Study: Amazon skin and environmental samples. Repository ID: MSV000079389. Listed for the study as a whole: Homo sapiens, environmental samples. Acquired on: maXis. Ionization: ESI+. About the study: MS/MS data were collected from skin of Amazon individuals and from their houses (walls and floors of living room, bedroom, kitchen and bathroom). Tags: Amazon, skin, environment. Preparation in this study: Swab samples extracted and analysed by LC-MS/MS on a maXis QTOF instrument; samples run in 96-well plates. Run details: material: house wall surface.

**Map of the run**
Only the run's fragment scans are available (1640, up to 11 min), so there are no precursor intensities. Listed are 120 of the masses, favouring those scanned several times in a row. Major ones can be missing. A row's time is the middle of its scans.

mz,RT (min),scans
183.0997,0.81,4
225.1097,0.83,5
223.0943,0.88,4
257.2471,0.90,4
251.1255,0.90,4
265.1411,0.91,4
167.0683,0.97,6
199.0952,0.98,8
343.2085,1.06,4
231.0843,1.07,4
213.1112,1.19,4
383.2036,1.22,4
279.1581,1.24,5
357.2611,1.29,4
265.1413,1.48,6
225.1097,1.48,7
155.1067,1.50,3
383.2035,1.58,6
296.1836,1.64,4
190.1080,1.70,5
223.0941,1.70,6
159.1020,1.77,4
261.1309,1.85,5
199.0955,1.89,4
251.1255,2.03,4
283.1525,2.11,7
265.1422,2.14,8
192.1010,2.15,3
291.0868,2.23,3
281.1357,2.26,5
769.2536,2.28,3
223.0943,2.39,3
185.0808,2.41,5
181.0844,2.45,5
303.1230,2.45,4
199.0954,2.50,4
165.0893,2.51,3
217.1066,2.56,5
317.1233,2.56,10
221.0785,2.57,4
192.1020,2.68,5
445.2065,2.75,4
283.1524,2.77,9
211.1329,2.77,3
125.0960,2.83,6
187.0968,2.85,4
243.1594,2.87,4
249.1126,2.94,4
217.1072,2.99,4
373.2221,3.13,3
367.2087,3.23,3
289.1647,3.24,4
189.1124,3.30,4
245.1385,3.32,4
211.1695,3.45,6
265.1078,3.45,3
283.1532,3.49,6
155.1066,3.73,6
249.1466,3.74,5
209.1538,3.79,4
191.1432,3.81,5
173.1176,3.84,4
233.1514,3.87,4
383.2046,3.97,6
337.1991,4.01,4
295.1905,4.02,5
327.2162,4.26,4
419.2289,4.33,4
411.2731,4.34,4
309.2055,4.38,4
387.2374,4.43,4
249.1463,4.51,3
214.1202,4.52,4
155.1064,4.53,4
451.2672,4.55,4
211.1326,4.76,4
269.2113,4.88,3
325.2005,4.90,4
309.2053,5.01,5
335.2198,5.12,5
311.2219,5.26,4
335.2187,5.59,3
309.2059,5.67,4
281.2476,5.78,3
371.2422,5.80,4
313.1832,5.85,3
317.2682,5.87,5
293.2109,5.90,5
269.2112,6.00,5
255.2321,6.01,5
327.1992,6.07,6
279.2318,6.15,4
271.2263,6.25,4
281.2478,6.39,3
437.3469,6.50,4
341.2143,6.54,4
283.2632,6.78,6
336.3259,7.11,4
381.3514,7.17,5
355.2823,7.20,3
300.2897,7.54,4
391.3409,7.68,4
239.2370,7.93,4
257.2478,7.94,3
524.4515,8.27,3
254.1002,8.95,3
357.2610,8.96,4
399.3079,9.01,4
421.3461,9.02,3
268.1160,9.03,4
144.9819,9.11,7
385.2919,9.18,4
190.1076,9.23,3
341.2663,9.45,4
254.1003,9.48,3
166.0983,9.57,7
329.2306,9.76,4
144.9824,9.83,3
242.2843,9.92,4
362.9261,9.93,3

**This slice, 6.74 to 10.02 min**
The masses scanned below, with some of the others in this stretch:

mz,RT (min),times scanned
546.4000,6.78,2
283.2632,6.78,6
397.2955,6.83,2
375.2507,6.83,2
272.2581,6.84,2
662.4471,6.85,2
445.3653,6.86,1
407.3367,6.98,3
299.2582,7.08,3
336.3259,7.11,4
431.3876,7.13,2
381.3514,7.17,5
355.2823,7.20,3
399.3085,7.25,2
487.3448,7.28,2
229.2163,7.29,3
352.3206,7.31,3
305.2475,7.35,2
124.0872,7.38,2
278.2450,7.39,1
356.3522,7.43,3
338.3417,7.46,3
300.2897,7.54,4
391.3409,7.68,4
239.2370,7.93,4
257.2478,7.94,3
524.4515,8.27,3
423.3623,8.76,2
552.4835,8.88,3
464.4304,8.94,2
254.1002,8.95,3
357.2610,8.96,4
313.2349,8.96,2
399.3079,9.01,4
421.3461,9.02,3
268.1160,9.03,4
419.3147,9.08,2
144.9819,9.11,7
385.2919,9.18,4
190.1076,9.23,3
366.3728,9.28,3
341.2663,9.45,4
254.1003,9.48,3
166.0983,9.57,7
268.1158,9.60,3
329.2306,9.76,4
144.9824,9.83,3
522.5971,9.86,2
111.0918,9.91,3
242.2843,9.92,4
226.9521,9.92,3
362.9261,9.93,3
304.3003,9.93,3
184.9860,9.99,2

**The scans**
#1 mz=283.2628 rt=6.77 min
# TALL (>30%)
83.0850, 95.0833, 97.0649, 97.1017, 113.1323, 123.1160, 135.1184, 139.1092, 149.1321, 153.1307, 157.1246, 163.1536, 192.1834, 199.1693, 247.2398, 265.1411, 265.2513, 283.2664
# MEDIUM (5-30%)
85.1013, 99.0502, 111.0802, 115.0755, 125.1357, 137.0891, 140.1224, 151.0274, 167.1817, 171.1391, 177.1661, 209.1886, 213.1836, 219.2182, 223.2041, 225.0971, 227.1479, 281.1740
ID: Ion formula C18H35O2+; adduct and structure open.

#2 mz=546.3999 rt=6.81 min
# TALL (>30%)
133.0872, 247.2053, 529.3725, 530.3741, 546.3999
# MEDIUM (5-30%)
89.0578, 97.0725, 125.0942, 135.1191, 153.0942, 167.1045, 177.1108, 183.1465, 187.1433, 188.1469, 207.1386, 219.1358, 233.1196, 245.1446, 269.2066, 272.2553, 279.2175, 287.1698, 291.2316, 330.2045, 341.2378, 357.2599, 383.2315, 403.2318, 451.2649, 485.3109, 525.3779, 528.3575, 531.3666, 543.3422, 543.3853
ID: Ion formula C29H56NO8+; adduct and structure open. A better scan would help confirm this.

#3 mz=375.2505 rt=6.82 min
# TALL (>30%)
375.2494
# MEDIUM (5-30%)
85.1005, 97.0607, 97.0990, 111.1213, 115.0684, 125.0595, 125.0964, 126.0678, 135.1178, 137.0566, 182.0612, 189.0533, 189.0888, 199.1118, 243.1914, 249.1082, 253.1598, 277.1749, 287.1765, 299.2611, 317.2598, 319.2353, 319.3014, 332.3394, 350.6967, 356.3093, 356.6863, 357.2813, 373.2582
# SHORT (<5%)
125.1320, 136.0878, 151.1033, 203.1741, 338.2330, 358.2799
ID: Tentative composition C21H36NaO4+. Another ion of the same compound would help confirm this.

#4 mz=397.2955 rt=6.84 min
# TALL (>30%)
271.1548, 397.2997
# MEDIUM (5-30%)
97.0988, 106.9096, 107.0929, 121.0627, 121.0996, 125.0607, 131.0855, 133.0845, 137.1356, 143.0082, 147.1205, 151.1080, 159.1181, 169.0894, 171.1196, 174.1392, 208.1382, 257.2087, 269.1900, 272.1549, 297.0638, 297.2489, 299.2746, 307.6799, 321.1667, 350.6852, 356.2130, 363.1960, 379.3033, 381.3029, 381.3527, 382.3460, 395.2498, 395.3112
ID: Tentative composition C23H41O5+. A better scan would help confirm this. Much of the strong signal is not assigned to this ion.

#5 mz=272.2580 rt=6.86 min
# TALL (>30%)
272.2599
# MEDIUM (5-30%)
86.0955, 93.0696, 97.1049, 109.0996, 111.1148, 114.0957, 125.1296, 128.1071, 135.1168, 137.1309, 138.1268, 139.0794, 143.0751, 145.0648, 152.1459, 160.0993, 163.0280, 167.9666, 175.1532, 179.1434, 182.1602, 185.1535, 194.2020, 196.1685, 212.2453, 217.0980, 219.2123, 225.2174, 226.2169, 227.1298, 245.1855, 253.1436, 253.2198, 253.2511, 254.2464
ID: Tentative composition C16H34NO2+.

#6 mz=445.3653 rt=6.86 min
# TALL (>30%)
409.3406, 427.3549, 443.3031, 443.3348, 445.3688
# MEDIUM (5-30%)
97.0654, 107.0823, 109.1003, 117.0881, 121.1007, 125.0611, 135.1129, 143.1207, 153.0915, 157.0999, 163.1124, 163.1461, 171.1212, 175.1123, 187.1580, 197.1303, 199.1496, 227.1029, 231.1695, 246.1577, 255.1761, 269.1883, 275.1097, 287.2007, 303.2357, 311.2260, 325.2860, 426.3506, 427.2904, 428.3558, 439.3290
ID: Neutral losses: H2O to 427.3549. Small ions: 163.1124 C11H15O+, 121.1007 C9H13+, 97.0654 C6H9O+. Formula: undetermined. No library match.

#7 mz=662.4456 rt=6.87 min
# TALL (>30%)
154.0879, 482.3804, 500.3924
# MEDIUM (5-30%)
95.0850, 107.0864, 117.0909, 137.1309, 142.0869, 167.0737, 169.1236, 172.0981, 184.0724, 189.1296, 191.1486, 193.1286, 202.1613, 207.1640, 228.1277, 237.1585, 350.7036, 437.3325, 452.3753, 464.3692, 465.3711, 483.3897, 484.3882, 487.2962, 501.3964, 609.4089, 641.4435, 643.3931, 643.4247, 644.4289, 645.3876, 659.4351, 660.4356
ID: Neutral losses: C6H10O5 to 500.3924, C6H12O6 to 482.3804. Small ions: 142.0869 C7H12NO2+, 107.0864 C8H11+, 95.0850 C7H11+. Formula: undetermined. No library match.

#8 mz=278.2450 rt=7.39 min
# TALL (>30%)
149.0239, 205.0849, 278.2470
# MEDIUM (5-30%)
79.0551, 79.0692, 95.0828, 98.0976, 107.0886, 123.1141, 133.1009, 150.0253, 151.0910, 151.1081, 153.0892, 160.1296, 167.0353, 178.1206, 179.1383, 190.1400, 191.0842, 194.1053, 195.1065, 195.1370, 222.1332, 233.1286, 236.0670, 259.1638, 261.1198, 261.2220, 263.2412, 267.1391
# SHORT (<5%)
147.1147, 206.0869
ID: Formula: undetermined. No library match.

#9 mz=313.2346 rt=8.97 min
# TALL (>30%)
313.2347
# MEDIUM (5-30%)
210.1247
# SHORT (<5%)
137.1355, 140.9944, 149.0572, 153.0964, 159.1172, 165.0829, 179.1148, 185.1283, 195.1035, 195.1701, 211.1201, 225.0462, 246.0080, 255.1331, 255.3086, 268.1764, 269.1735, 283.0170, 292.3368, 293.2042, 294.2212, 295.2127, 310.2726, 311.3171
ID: Neutral losses: C2H7N to 268.1764. Formula: undetermined. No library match.

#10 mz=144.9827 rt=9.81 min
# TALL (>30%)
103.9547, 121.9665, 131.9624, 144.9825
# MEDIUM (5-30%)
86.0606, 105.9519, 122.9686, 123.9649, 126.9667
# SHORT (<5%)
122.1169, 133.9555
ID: Reads as inorganic or metal-containing ion.

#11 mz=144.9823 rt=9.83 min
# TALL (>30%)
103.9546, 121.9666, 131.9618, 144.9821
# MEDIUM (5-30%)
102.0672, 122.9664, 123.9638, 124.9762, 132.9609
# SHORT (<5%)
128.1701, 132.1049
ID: Reads as inorganic or metal-containing ion.

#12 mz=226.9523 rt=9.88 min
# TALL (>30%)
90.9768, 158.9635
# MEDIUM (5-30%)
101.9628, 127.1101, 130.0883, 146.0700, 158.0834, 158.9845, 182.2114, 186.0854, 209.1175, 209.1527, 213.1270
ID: Reads as salt cluster ion. A better scan would help confirm this.

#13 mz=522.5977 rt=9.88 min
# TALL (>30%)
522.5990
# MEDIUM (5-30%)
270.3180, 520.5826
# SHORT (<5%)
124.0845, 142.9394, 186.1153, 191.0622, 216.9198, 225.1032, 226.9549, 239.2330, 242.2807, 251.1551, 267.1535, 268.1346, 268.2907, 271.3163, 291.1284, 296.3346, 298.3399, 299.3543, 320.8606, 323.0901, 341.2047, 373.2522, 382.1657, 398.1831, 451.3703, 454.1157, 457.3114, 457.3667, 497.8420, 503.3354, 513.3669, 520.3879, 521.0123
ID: Ion formula C36H76N+; adduct and structure open.

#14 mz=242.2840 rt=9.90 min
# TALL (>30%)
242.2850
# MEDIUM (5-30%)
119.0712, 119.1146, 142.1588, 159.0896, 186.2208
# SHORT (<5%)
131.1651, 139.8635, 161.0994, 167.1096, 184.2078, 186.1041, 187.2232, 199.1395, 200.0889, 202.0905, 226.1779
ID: Tentatively Tetrabutylammonium, CCCC[N+](CCCC)(CCCC)CCCC (C16H36N, [M]+).

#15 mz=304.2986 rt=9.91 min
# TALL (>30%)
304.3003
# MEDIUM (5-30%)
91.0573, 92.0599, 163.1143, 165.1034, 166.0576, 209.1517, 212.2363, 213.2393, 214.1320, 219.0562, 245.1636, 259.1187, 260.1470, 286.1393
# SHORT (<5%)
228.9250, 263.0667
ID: Tentative composition C21H38N+.

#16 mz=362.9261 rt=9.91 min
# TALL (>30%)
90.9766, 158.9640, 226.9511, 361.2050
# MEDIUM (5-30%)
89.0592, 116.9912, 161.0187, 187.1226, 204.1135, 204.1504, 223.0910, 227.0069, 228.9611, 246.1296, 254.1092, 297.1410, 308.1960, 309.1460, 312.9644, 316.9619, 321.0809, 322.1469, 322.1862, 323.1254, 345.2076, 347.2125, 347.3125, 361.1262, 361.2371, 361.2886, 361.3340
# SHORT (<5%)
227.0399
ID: Reads as salt cluster ion. A better scan would help confirm this.

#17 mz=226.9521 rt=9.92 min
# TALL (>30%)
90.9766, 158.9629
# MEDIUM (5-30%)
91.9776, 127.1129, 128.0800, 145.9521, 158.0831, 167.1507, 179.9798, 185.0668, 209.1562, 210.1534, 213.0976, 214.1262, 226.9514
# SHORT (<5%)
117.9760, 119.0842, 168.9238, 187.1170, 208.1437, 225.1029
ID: Reads as salt cluster ion. A better scan would help confirm this.

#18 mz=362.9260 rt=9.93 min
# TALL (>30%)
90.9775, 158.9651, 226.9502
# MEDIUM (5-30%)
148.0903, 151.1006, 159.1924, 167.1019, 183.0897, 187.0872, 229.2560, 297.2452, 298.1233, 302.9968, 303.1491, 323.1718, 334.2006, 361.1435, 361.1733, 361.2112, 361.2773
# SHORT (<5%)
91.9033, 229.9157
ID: Reads as salt cluster ion. A better scan would help confirm this.

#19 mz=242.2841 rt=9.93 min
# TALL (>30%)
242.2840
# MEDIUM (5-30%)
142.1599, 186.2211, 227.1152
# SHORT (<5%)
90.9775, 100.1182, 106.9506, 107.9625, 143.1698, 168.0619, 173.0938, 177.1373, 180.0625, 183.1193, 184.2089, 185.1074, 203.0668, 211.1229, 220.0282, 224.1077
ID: Ion formula C16H36N+; adduct and structure open.

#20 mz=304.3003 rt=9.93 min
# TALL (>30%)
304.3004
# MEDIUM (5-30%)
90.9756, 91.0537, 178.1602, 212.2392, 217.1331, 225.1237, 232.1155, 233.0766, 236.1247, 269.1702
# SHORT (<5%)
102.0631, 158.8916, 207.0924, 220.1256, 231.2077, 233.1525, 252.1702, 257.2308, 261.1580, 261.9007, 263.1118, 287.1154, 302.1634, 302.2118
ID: Ion formula C21H38N+; adduct and structure open.

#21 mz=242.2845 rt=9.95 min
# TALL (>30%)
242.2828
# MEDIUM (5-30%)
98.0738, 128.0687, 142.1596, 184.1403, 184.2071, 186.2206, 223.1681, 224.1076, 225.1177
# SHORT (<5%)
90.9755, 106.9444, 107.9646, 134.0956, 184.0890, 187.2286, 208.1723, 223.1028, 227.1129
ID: Ion formula C16H36N+; adduct and structure open.

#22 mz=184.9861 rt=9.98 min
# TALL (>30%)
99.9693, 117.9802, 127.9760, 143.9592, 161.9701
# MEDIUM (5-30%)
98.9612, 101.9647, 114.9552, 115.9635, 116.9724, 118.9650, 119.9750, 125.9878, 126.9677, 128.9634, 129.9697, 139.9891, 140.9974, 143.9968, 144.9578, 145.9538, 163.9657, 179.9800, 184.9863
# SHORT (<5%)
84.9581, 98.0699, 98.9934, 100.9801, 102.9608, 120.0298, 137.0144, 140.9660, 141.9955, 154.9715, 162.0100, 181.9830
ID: Reads as inorganic or metal-containing ion.

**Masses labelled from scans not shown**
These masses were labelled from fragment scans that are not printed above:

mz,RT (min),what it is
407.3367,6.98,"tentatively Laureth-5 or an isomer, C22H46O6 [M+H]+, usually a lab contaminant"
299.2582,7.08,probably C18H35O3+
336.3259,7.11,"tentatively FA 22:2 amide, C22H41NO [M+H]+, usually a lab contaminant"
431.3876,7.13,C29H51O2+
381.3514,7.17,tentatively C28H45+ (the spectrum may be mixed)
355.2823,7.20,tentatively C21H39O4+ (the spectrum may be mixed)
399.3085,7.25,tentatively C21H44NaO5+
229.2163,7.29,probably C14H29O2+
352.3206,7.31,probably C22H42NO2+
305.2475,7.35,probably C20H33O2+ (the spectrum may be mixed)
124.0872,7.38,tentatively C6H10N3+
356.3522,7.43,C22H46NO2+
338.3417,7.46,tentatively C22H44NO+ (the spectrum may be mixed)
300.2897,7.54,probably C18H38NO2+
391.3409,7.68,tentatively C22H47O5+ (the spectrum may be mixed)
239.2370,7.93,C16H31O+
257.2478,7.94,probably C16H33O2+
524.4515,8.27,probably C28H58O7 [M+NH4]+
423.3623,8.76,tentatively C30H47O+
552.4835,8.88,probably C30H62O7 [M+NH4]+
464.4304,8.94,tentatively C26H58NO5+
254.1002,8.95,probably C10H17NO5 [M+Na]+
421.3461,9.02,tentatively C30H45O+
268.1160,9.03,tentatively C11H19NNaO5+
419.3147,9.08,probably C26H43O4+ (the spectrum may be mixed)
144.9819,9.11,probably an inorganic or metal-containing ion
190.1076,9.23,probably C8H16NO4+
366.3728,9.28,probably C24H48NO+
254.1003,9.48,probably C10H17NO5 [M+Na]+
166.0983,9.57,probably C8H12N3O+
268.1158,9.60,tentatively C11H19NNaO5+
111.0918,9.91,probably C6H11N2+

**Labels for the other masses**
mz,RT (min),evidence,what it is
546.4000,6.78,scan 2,probably C29H56NO8+
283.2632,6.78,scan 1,probably C18H35O2+
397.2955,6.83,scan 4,tentatively C23H41O5+ (the spectrum may be mixed)
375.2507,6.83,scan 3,tentatively C21H36NaO4+
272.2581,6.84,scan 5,tentatively C16H34NO2+
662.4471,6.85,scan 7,unlabelled
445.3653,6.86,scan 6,unlabelled
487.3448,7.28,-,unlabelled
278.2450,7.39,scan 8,unlabelled
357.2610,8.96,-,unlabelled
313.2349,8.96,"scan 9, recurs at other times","unlabelled (perhaps background, or a peak's tail)"
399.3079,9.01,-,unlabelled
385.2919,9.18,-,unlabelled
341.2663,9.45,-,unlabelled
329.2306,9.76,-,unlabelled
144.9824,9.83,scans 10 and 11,probably an inorganic or metal-containing ion
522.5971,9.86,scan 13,probably C36H76N+
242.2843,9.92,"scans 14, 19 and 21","tentatively Tetrabutylammonium, C16H36N [M]+, usually a lab contaminant"
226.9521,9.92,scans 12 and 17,probably a salt cluster ion
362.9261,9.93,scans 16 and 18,probably a salt cluster ion
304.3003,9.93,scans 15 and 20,tentatively C21H38N+
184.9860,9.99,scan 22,probably an inorganic or metal-containing ion